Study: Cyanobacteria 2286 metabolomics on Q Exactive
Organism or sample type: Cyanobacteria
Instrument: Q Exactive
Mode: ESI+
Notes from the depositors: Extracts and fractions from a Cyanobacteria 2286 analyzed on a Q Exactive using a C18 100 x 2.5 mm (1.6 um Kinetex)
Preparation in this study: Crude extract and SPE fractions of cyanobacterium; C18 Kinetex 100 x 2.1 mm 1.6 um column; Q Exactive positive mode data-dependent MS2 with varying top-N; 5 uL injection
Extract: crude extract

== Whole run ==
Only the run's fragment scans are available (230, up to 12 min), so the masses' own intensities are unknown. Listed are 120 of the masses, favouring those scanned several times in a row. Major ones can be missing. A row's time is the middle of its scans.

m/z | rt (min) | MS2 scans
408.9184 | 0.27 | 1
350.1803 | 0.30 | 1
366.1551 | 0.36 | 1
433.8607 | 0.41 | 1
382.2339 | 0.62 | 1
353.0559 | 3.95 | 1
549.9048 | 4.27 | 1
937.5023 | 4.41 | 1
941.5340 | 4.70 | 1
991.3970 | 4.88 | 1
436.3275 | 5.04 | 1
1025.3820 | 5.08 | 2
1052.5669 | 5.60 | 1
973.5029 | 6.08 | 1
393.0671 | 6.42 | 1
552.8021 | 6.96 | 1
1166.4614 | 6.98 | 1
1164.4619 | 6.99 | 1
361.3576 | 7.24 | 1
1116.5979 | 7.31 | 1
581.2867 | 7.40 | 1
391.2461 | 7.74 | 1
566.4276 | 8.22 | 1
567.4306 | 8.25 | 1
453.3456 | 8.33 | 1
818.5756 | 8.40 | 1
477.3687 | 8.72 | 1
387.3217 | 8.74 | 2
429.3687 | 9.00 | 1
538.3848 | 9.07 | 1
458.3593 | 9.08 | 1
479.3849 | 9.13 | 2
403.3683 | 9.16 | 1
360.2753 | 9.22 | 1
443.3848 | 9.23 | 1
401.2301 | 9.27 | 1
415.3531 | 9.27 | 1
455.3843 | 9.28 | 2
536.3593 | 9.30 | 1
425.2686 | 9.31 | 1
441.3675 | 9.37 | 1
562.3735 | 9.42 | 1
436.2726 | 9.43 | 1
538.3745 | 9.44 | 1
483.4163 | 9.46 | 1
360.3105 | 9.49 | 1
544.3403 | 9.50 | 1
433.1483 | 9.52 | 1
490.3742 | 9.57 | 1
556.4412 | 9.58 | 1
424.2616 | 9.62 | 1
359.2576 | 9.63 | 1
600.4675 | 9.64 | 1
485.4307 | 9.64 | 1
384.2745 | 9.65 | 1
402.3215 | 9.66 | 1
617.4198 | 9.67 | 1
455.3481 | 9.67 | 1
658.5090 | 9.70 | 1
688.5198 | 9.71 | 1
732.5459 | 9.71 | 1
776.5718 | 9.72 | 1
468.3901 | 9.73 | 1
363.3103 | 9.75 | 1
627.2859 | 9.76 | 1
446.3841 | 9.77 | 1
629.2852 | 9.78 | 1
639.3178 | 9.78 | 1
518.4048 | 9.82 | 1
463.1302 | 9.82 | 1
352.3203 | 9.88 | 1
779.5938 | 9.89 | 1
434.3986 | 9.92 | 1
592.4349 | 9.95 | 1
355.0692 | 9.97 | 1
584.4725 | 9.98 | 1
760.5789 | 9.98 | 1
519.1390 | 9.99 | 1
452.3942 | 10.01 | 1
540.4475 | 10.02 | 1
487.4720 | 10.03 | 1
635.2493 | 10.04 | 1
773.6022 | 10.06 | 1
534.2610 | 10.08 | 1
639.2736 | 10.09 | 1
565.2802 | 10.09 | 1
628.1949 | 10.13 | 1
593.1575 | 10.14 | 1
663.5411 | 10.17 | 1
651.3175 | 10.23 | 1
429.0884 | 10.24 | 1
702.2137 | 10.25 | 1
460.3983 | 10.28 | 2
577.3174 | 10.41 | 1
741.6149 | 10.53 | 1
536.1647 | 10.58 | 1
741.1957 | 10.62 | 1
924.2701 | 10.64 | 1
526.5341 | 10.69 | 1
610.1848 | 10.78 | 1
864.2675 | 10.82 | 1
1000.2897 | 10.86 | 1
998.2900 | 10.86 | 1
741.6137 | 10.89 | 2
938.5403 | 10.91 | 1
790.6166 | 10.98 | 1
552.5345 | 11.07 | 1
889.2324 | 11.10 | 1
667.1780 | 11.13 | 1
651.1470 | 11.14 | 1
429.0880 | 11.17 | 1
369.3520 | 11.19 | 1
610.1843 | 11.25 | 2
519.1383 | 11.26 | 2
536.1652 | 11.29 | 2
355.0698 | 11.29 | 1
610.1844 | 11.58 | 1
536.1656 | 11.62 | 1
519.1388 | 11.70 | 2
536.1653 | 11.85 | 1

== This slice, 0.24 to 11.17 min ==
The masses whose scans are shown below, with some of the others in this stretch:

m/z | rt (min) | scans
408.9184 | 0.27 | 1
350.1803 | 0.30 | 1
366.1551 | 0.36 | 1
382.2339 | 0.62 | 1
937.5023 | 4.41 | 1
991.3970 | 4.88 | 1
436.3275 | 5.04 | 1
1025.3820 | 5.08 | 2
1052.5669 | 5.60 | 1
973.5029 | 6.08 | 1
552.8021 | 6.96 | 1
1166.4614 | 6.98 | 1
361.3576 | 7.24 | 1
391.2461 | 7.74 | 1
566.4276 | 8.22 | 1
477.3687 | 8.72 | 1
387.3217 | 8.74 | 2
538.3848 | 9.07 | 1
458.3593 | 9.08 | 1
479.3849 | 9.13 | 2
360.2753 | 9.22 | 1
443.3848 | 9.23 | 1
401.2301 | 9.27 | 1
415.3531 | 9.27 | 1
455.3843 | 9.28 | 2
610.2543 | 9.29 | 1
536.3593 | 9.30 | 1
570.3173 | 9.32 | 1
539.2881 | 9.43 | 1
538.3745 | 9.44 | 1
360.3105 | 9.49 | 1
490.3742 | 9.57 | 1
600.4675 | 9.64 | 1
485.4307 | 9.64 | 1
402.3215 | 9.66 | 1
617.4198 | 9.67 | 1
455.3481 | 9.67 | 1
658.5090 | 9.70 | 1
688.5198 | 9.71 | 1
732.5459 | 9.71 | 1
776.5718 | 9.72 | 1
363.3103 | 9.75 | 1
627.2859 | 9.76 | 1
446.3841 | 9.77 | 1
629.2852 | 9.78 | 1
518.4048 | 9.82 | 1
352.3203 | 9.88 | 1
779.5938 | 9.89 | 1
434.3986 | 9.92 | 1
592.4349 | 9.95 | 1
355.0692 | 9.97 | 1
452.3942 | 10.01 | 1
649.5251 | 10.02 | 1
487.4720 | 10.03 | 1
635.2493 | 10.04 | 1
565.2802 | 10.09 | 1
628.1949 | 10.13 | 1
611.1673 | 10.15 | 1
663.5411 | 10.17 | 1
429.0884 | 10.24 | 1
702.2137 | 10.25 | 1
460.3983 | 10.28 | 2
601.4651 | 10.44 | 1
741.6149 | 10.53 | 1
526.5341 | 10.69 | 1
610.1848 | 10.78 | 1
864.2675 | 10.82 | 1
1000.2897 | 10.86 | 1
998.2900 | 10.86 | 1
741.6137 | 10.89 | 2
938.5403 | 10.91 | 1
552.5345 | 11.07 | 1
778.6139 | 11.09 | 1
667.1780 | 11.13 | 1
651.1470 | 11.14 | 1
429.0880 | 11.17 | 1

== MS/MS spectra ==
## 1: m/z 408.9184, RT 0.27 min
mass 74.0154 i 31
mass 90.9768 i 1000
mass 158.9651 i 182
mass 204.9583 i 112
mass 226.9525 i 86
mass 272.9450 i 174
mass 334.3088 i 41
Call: Likely inorganic or metal-containing ion. Confidence 0.80.

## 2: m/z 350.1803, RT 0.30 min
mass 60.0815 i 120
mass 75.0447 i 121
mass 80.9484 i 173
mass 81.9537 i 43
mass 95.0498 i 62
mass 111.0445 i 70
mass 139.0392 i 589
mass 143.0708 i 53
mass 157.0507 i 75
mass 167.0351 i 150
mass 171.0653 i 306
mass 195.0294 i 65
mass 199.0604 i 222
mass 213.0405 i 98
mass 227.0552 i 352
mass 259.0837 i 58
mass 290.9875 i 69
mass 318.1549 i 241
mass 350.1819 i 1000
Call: Precursor loses CH4O to 318.1549. Low-mass fragments fit 143.0708 C7H11O3+, 111.0445 C6H7O2+, 95.0498 C6H7O+, 75.0447 C3H7O2+, 60.0815 C3H10N+.

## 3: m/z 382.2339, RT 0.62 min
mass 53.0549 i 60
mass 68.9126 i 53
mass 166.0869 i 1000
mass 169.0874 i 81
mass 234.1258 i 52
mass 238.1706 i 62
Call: Best ion formula, uncertain: C19H32N3O5+. Confidence 0.51.
Fragment ions:
- 166.0869 C9H12NO2+

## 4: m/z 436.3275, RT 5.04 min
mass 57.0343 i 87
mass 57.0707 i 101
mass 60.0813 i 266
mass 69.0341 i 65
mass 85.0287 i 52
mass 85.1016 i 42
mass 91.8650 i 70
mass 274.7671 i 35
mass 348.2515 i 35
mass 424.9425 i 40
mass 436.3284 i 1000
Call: Best ion formula, uncertain: C22H46NO7+. Confidence 0.51.
Fragment ions:
- 57.0343 C3H5O+
- 57.0707 C4H9+
- 60.0813 C3H10N+
- 69.0341 C4H5O+
- 85.0287 C4H5O2+
- 85.1016 C6H13+
- 436.3284 C22H46NO7+ precursor

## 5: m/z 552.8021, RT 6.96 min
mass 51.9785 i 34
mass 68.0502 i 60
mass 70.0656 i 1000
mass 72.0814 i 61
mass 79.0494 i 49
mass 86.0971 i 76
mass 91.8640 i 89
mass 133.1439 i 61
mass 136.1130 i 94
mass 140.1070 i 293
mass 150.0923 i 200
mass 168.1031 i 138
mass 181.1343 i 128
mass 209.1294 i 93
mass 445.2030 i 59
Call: Low-mass fragments fit 168.1031 C9H14NO2+, 150.0923 C9H12NO+, 136.1130 C9H14N+, 86.0971 C5H12N+, 72.0814 C4H10N+, 70.0656 C4H8N+, 68.0502 C4H6N+.

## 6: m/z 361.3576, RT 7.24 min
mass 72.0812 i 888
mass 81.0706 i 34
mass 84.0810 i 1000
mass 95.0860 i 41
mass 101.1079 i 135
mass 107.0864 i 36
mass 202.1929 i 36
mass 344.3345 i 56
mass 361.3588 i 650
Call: Ion C24H45N2+, likely [M+H]+ of C24H44N2; structure open. Confidence 0.97.
Fragment ions:
- 72.0812 C4H10N+
- 84.0810 C5H10N+
- 95.0860 C7H11+
- 101.1079 C5H13N2+
- 361.3588 C24H45N2+ precursor
Structure candidates for C24H44N2 [M+H]+, most likely first:
- CC(C)=CCCC(C)=CCCC(C)=CCCC(C)=CCNCCCCN (in silico): 0.15
- CC(C)=CCCC(C)=CCN(CC=C(C)CCC=C(C)C)CCCCN (in silico): 0.04
- something else: 0.81

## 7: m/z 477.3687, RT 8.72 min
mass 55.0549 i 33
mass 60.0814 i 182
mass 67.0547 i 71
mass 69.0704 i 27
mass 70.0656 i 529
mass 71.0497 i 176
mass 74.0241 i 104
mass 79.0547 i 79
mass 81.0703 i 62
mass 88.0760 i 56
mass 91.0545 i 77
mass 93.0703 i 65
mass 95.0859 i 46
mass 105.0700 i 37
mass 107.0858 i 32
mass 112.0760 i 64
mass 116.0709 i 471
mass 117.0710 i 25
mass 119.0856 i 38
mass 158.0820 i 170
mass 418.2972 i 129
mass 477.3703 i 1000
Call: Ion formula C28H49N2O4+; adduct and structure open. Confidence 0.99. Class: Carboxylic acids and derivatives.
Fragment ions:
- 55.0549 C4H7+
- 60.0814 C3H10N+
- 67.0547 C5H7+
- 69.0704 C5H9+
- 70.0656 C4H8N+
- 71.0497 C4H7O+
- 74.0241 C2H4NO2+
- 79.0547 C6H7+
- 81.0703 C6H9+
- 88.0760 C4H10NO+
- 91.0545 C7H7+
- 93.0703 C7H9+
- 95.0859 C7H11+
- 105.0700 C8H9+
- 107.0858 C8H11+
- 112.0760 C6H10NO+
- 116.0709 C5H10NO2+
- 117.0710 C9H9+
- 119.0856 C9H11+
- 158.0820 C7H12NO3+
- 418.2972 C25H40NO4+ (C3H9N lost)
- 477.3703 C28H49N2O4+ precursor

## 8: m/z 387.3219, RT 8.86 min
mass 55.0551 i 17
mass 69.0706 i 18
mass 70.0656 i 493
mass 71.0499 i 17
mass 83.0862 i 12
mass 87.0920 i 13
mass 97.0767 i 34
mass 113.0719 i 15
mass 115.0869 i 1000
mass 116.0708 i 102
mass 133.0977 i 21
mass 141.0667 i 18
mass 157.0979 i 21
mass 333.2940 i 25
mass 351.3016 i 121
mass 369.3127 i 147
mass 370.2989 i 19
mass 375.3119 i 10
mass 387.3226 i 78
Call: Tentative: 3-hydroxyhexadecanoyl ornithine (C21H42N2O4, [M+H]+), CCCCCCCCCCCCCC(O)CC(=O)NC(CCCN)C(=O)O, or a close isomer. Chain, branch and double-bond positions are not determined.
Fragment ions:
- 69.0706 C5H9+
- 70.0656 C4H8N+
- 83.0862 C6H11+
- 113.0719 C5H9N2O+
- 115.0869 C5H11N2O+
- 116.0708 C5H10NO2+
- 133.0977 C5H13N2O2+
- 351.3016 C21H39N2O2+ (2 H2O lost)
- 369.3127 C21H41N2O3+ (H2O lost)
- 387.3226 C21H43N2O4+ precursor

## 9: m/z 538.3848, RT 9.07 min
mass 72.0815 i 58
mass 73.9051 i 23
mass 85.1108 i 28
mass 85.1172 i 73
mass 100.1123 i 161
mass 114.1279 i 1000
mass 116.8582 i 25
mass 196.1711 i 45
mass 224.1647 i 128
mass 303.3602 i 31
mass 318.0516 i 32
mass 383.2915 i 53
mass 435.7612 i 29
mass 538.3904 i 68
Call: Best ion formula, uncertain: C29H52N3O6+. Confidence 0.58.
Fragment ions:
- 72.0815 C4H10N+
- 100.1123 C6H14N+
- 114.1279 C7H16N+
- 196.1711 C12H22NO+
- 224.1647 C13H22NO2+
- 383.2915 C21H39N2O4+ (C8H13NO2 lost)
- 538.3904 C29H52N3O6+ precursor

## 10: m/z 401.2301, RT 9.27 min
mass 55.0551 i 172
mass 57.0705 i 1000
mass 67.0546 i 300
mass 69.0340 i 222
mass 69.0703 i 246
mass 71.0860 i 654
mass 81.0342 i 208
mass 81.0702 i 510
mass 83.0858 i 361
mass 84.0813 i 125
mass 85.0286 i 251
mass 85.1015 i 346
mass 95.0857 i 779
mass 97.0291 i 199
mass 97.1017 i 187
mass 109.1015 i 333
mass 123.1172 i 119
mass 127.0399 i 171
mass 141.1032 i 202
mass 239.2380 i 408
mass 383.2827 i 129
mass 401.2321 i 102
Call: Low-mass fragments fit 141.1032 C7H13N2O+, 127.0399 C6H7O3+, 123.1172 C9H15+, 109.1015 C8H13+, 97.1017 C7H13+, 97.0291 C5H5O2+, 95.0857 C7H11+, 85.1015 C6H13+, 85.0286 C4H5O2+, 84.0813 C5H10N+, 83.0858 C6H11+, 81.0702 C6H9+, 81.0342 C5H5O+, 71.0860 C5H11+, 69.0703 C5H9+, 69.0340 C4H5O+, 67.0546 C5H7+, 57.0705 C4H9+, 55.0551 C4H7+. Candidate ion formulas, none certain: C19H33N2O7+ 0.11.

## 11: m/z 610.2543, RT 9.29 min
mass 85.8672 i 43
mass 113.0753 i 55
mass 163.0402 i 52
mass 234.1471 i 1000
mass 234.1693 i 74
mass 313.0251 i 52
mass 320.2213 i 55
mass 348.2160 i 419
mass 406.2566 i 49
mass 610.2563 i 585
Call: Candidate ion formulas, none certain: C22H44NO18+ 0.12.

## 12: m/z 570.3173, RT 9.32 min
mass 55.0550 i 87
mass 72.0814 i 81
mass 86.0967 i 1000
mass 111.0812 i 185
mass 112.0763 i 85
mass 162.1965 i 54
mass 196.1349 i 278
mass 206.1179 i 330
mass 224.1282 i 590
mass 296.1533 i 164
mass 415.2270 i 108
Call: Candidate ion formulas, none certain: C27H50NNaO8P+ 0.66. Top candidate: [M+Na]+ of C27H50NO8P. If C27H50NNaO8P+: fragments: 415.2270 C21H36O6P+, 224.1282 C12H18NO3+, 206.1179 C12H16NO2+, 112.0763 C6H10NO+, 111.0812 C7H11O+, 86.0967 C5H12N+, 72.0814 C4H10N+, 55.0550 C4H7+.

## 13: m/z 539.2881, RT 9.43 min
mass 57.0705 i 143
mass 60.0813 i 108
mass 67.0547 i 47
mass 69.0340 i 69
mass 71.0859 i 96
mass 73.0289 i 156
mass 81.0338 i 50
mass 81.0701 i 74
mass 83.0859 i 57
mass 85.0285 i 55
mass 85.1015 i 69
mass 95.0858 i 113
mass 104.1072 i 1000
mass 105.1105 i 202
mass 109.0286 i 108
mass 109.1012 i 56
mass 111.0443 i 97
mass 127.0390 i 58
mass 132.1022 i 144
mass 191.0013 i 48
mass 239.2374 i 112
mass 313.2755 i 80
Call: Low-mass fragments fit 109.1012 C8H13+, 104.1072 C5H14NO+, 95.0858 C7H11+, 85.1015 C6H13+, 85.0285 C4H5O2+, 83.0859 C6H11+, 81.0701 C6H9+, 73.0289 C3H5O2+, 71.0859 C5H11+, 69.0340 C4H5O+, 60.0813 C3H10N+, 57.0705 C4H9+.

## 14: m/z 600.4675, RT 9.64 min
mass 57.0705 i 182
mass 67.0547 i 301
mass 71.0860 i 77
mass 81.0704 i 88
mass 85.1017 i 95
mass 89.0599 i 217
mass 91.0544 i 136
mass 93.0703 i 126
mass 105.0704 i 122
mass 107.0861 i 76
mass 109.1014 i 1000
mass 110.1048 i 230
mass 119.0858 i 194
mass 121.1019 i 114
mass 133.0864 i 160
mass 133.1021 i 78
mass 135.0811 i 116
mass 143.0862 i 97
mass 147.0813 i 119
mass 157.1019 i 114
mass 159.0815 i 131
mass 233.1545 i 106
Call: [M+NH4]+ of C30H62O10; probably Polidocanol, CCCCCCCCCCCCOCCOCCOCCOCCOCCOCCOCCOCCOCCO or a near isomer. A better scan would help confirm this. Confidence 0.77.
Fragment ions:
- 57.0705 C4H9+
- 67.0547 C5H7+
- 71.0860 C5H11+
- 81.0704 C6H9+
- 85.1017 C6H13+
- 89.0599 C4H9O2+
- 91.0544 C7H7+
- 93.0703 C7H9+
- 105.0704 C8H9+
- 107.0861 C8H11+
- 109.1014 C8H13+
- 119.0858 C9H11+
- 121.1019 C9H13+
- 133.0864 C6H13O3+
- 133.1021 C10H13+
- 135.0811 C9H11O+
- 143.0862 C11H11+
- 147.0813 C10H11O+
- 157.1019 C12H13+
- 159.0815 C11H11O+
- 233.1545 C15H21O2+

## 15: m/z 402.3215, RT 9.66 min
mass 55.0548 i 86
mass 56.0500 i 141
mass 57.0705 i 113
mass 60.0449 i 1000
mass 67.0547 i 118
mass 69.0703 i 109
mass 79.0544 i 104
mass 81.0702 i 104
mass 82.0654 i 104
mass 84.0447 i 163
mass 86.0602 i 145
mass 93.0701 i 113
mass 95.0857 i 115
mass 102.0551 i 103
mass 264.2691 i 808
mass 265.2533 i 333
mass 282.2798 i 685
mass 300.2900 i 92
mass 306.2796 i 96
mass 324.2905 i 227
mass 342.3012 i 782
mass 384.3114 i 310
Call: [M+H]+ of C22H43NO5; a weak lead is CCCCCCCCCCCCCCC(OC(C)=O)C(O)C(CO)NC(C)=O or something close to it. Confidence 0.51.
Fragment ions:
- 55.0548 C4H7+
- 56.0500 C3H6N+
- 57.0705 C4H9+
- 60.0449 C2H6NO+
- 67.0547 C5H7+
- 69.0703 C5H9+
- 79.0544 C6H7+
- 81.0702 C6H9+
- 82.0654 C5H8N+
- 84.0447 C4H6NO+
- 86.0602 C4H8NO+
- 93.0701 C7H9+
- 95.0857 C7H11+
- 102.0551 C4H8NO2+
- 264.2691 C18H34N+ (C4H10O5 lost)
- 265.2533 C18H33O+ (C4H11NO4 lost)
- 282.2798 C18H36NO+ (C4H8O4 lost)
- 300.2900 C18H38NO2+ (C4H6O3 lost)
- 306.2796 C20H36NO+
- 324.2905 C20H38NO2+ (C2H6O3 lost)
- 342.3012 C20H40NO3+ (C2H4O2 lost)
- 384.3114 C22H42NO4+ (H2O lost)
Structure candidates for C22H43NO5 [M+H]+, most likely first:
- CCCCCCCCCCCCCCC(OC(C)=O)C(O)C(CO)NC(C)=O: 0.17
- CCCCCCCCCCCCCCC(O)C(OC(C)=O)C(CO)NC(C)=O: 0.10
- [(2R,3S,4R)-2-acetamido-3,4-dihydroxyoctadecyl] acetate, CCCCCCCCCCCCCCC(O)C(O)C(COC(C)=O)NC(C)=O: 0.08
- something else: 0.65

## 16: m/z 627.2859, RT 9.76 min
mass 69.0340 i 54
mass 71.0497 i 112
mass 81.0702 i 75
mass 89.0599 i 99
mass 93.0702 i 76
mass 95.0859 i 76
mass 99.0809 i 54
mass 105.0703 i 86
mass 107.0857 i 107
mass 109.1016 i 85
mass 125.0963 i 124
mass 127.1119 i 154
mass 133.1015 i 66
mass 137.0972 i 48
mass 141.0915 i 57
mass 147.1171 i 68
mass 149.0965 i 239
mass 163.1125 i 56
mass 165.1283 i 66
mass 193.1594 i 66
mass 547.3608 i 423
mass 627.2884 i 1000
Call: Low-mass fragments fit 165.1283 C11H17O+, 163.1125 C11H15O+, 147.1171 C11H15+, 141.0915 C8H13O2+, 137.0972 C9H13O+, 133.1015 C10H13+, 109.1016 C8H13+, 107.0857 C8H11+, 105.0703 C8H9+, 99.0809 C6H11O+, 95.0859 C7H11+, 93.0702 C7H9+, 89.0599 C4H9O2+, 81.0702 C6H9+, 71.0497 C4H7O+, 69.0340 C4H5O+.

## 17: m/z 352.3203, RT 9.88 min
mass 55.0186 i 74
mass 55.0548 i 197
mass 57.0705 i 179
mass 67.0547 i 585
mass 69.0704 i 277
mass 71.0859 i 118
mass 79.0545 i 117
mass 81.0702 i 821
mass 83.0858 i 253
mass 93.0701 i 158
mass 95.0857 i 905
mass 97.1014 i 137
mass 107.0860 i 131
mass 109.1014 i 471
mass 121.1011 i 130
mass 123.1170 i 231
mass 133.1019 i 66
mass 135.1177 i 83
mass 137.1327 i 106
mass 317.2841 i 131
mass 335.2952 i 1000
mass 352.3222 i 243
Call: Tentatively the lipid FA 22:3 (C22H38O2, [M+NH4]+). Confidence 0.51.
Fragment ions:
- 55.0186 C3H3O+
- 55.0548 C4H7+
- 57.0705 C4H9+
- 67.0547 C5H7+
- 69.0704 C5H9+
- 71.0859 C5H11+
- 79.0545 C6H7+
- 81.0702 C6H9+
- 83.0858 C6H11+
- 93.0701 C7H9+
- 95.0857 C7H11+
- 97.1014 C7H13+
- 107.0860 C8H11+
- 109.1014 C8H13+
- 121.1011 C9H13+
- 123.1170 C9H15+
- 133.1019 C10H13+
- 135.1177 C10H15+
- 137.1327 C10H17+
- 317.2841 C22H37O+ (H2O + NH3 lost)
- 335.2952 C22H39O2+ (NH3 lost)
- 352.3222 C22H42NO2+ precursor

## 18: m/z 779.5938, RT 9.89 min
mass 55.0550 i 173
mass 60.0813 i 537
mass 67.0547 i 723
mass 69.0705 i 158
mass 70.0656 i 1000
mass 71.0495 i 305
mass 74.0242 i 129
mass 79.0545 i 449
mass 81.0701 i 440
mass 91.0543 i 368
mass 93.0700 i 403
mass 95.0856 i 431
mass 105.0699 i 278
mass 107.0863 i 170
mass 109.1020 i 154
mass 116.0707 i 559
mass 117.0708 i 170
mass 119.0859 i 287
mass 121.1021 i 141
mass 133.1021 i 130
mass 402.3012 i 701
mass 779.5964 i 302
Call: Low-mass fragments fit 133.1021 C10H13+, 121.1021 C9H13+, 119.0859 C9H11+, 117.0708 C9H9+, 116.0707 C5H10NO2+, 109.1020 C8H13+, 107.0863 C8H11+, 105.0699 C8H9+, 95.0856 C7H11+, 93.0700 C7H9+, 91.0543 C7H7+, 81.0701 C6H9+, 79.0545 C6H7+, 74.0242 C2H4NO2+, 71.0495 C4H7O+, 70.0656 C4H8N+, 69.0705 C5H9+, 67.0547 C5H7+, 60.0813 C3H10N+, 55.0550 C4H7+.

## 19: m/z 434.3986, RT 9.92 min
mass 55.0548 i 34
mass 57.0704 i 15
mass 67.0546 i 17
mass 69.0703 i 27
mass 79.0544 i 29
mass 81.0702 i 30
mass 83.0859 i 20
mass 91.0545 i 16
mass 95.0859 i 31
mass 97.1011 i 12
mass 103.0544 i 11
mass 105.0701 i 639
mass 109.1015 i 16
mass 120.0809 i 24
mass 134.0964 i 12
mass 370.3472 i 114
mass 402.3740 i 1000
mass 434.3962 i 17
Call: Precursor loses CH4O to 402.3740. Candidate ion formulas, none certain: C28H52NO2+ 0.89. Top candidate: [M+H]+ of C28H51NO2. If C28H52NO2+: assigned product ions: 402.3740 C27H48NO+, 370.3472 C26H44N+, 105.0701 C8H9+.

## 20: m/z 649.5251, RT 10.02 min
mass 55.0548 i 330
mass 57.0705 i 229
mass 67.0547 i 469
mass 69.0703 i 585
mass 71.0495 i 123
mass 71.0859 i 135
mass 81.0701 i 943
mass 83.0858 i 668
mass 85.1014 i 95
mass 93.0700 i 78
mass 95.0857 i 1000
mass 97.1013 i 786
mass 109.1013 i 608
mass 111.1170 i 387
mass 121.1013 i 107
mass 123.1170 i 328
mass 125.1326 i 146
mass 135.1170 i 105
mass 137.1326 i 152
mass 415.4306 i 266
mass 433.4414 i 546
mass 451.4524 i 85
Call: [M+H]+ of C36H72O9; a weak lead is 1-(O-glucopyranosyl)-(1,3R,27S,29R)-triacontanetetrol, CC(O)CC(O)CCCCCCCCCCCCCCCCCCCCCCCC(O)CCOC1OC(CO)C(O)C(O)C1O or something close to it. Confidence 0.54.
Fragment ions:
- 55.0548 C4H7+
- 57.0705 C4H9+
- 67.0547 C5H7+
- 69.0703 C5H9+
- 71.0495 C4H7O+
- 71.0859 C5H11+
- 81.0701 C6H9+
- 83.0858 C6H11+
- 85.1014 C6H13+
- 93.0700 C7H9+
- 95.0857 C7H11+
- 97.1013 C7H13+
- 109.1013 C8H13+
- 111.1170 C8H15+
- 121.1013 C9H13+
- 123.1170 C9H15+
- 125.1326 C9H17+
- 135.1170 C10H15+
- 137.1326 C10H17+
- 451.4524 C30H59O2+ (C6H14O7 lost)

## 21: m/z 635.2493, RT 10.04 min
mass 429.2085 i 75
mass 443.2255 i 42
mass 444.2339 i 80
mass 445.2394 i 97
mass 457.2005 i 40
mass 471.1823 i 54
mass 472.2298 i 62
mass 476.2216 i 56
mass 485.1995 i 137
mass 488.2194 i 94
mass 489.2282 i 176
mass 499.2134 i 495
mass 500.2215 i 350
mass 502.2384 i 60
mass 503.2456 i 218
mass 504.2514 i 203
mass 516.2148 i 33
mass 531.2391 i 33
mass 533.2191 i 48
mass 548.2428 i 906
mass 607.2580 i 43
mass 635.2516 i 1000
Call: Candidate ion formulas, none certain: C35H39O11+ 0.48.

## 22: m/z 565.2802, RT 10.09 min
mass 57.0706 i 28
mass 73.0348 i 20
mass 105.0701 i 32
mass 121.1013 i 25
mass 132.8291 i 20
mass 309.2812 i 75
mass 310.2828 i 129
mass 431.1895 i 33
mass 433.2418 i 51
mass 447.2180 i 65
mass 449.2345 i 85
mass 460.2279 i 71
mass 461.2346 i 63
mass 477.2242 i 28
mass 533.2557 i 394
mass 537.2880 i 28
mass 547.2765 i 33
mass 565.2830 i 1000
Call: Ion C34H37N4O4+, likely [M+H]+ of C34H36N4O4; structure open. Confidence 0.86. Class: Tetrapyrroles and derivatives.
Fragment ions:
- 57.0706 C4H9+
- 105.0701 C8H9+
- 121.1013 C9H13+
- 431.1895 C28H23N4O+ (C6H14O3 lost)
- 433.2418 C29H29N4+ (C5H8O4 lost)
- 447.2180 C29H27N4O+ (C5H10O3 lost)
- 449.2345 C29H29N4O+ (C5H8O3 lost)
- 460.2279 C32H30NO2+ (C2H7N3O2 lost)
- 461.2346 C30H29N4O+ (C4H8O3 lost)
- 533.2557 C33H33N4O3+ (CH4O lost)
- 537.2880 C33H37N4O3+ (CO lost)
- 565.2830 C34H37N4O4+ precursor
Structure candidates for C34H36N4O4 [M+H]+, most likely first:
- C=Cc1c2[nH]c(c1C)C=C1NC(=C3c4[nH]c(c(C)c4C(=O)C3C(=O)OC)C=c3[nH]c(c(C=O)c3CC)=C2)C(CC)C1C: 0.16
- C=Cc1c2[nH]c(c1C)C=C1NC(=C3c4[nH]c(c(C)c4C(=O)C3C(=O)OC)C=c3[nH]c(c(C)c3C)=C2)C(CCC=O)C1C: 0.09
- C=CC1=C(C)c2cc3nc(c4c5[nH]c(cc6[nH]c(cc1n2)c(C)c6CC)c(C)c5COC4=O)C(CCC(=O)OC)C3C: 0.06
- something else: 0.69

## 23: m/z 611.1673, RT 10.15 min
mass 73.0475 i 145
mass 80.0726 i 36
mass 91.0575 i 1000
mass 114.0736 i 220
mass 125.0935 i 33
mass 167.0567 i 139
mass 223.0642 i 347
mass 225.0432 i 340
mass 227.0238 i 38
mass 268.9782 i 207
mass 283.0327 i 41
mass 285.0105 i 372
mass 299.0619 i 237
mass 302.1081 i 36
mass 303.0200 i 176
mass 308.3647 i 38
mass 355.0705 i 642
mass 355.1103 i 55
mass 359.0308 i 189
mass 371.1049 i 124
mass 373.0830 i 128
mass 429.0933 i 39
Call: Likely siloxane background ion. Confidence 0.95.

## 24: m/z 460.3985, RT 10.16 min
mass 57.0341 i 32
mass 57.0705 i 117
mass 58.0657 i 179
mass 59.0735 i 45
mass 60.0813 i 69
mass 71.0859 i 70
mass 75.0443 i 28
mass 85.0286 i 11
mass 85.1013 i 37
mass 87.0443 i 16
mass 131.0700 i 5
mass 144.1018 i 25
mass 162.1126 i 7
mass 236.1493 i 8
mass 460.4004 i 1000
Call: Tentatively the lipid LDGTS O-16:0 (C26H54NO5, [M]+). Confidence 0.61.
Fragment ions:
- 57.0341 C3H5O+
- 57.0705 C4H9+
- 58.0657 C3H8N+
- 60.0813 C3H10N+
- 71.0859 C5H11+
- 75.0443 C3H7O2+
- 85.0286 C4H5O2+
- 85.1013 C6H13+
- 87.0443 C4H7O2+
- 144.1018 C7H14NO2+
- 236.1493 C10H22NO5+
- 460.4004 C26H54NO5+ precursor

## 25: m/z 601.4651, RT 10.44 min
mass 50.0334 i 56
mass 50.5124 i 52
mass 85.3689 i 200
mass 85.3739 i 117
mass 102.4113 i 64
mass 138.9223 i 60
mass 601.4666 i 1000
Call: Ion formula C32H66NaO8+; adduct and structure open. Another ion of the same compound would help confirm this.

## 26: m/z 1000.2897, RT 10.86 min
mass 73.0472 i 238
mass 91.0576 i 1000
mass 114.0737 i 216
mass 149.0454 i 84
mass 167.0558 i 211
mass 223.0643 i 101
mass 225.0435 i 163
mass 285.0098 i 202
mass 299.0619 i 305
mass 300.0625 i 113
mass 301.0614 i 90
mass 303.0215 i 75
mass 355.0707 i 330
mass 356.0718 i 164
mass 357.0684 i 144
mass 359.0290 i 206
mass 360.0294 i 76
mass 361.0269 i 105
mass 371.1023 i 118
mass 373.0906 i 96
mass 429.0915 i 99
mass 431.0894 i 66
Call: Likely siloxane background ion. Confidence 0.95.

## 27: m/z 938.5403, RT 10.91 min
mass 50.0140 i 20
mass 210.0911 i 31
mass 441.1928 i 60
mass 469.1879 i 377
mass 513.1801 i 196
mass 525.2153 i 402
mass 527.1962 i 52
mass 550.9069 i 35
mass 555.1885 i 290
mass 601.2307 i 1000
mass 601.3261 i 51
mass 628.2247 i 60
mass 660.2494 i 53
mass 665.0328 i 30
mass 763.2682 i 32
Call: Likely siloxane background ion. A better scan would help confirm this. Confidence 0.88.

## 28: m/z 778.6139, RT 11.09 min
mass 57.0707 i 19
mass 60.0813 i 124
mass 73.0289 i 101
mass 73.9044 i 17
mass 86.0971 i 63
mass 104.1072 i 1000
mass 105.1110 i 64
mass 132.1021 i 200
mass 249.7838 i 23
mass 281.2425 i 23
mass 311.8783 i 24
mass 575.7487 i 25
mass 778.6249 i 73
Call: Low-mass fragments fit 104.1072 C5H14NO+, 86.0971 C5H12N+, 73.0289 C3H5O2+, 60.0813 C3H10N+.

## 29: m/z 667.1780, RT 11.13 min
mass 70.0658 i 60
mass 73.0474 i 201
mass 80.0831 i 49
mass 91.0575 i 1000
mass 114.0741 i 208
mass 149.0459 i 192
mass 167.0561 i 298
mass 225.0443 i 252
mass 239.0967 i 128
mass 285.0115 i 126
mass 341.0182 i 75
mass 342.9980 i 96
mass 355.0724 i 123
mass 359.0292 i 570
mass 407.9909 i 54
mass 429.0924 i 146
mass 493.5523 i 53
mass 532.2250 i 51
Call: Likely siloxane background ion. Confidence 0.95.

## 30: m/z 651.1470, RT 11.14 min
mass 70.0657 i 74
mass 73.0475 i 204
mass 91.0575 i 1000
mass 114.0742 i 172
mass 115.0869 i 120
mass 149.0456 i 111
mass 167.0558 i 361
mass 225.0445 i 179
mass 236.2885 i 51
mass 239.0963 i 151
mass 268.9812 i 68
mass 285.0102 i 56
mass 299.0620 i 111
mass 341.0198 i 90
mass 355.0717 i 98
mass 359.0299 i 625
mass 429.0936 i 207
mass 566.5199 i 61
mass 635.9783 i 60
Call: Likely siloxane background ion. Confidence 0.95.

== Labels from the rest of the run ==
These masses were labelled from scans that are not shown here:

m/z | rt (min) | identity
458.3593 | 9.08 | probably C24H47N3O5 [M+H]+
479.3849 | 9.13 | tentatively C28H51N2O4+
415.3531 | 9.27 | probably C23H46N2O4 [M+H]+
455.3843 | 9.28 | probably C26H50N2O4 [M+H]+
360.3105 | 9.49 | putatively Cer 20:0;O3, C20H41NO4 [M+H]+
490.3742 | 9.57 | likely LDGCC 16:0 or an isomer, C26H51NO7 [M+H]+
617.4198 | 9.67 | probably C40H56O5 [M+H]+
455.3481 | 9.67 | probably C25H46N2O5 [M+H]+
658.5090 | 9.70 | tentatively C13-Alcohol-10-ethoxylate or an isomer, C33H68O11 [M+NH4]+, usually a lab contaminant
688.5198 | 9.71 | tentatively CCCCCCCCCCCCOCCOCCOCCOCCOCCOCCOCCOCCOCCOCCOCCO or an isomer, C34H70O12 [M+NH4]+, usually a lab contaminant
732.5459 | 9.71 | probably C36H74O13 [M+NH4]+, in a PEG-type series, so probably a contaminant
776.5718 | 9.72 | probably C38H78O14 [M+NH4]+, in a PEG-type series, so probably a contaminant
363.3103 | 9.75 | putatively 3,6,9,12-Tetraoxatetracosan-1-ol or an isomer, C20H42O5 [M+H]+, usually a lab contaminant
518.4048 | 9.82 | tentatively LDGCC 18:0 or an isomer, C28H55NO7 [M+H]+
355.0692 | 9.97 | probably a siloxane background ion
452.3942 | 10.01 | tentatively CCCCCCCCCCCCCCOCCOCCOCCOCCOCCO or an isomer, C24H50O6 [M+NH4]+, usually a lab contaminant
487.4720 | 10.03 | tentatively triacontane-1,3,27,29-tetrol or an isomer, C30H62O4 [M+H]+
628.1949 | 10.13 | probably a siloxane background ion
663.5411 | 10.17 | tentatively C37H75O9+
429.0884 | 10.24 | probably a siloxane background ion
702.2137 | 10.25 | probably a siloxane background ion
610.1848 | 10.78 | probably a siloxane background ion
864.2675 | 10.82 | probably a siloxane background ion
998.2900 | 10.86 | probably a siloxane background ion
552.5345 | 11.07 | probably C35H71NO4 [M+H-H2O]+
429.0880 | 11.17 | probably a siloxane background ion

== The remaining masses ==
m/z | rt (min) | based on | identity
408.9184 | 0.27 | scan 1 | probably an inorganic or metal-containing ion
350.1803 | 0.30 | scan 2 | no label
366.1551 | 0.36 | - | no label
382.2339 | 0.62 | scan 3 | tentatively C19H32N3O5+
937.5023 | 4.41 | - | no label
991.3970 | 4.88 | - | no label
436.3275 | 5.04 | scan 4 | tentatively C22H46NO7+
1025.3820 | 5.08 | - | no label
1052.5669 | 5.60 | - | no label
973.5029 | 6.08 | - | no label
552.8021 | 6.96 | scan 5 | no label
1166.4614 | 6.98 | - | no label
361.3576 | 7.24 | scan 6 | probably C24H44N2 [M+H]+
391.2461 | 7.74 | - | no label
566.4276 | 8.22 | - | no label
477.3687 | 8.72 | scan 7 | C28H49N2O4+
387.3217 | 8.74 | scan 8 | tentatively 3-hydroxyhexadecanoyl ornithine or an isomer, C21H42N2O4 [M+H]+
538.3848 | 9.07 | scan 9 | tentatively C29H52N3O6+
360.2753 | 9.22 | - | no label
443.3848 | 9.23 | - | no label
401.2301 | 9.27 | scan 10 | no label
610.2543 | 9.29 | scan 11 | no label
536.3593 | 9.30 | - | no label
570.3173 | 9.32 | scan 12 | no label
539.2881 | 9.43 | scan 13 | no label
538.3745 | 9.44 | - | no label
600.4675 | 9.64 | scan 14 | likely Polidocanol or an isomer, C30H62O10 [M+NH4]+, usually a lab contaminant
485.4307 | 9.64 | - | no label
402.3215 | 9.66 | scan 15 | tentatively CCCCCCCCCCCCCCC(OC(C)=O)C(O)C(CO)NC(C)=O or an isomer, C22H43NO5 [M+H]+
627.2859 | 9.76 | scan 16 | no label
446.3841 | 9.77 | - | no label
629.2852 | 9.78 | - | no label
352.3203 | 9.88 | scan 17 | tentatively FA 22:3, C22H38O2 [M+NH4]+
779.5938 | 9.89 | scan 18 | no label
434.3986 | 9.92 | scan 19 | no label
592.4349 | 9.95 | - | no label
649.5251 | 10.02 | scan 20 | tentatively 1-(O-glucopyranosyl)-(1,3R,27S,29R)-triacontanetetrol or an isomer, C36H72O9 [M+H]+
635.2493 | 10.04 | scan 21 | no label
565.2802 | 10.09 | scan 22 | probably C34H36N4O4 [M+H]+
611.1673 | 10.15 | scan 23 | probably a siloxane background ion
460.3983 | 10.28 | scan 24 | tentatively LDGTS O-16:0, C26H54NO5 [M]+
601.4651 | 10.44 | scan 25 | probably C32H66NaO8+
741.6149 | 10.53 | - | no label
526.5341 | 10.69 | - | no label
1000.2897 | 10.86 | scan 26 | probably a siloxane background ion
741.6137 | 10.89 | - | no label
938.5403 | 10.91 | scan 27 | probably a siloxane background ion
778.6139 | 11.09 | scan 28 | no label
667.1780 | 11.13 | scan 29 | probably a siloxane background ion
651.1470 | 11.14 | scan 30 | probably a siloxane background ion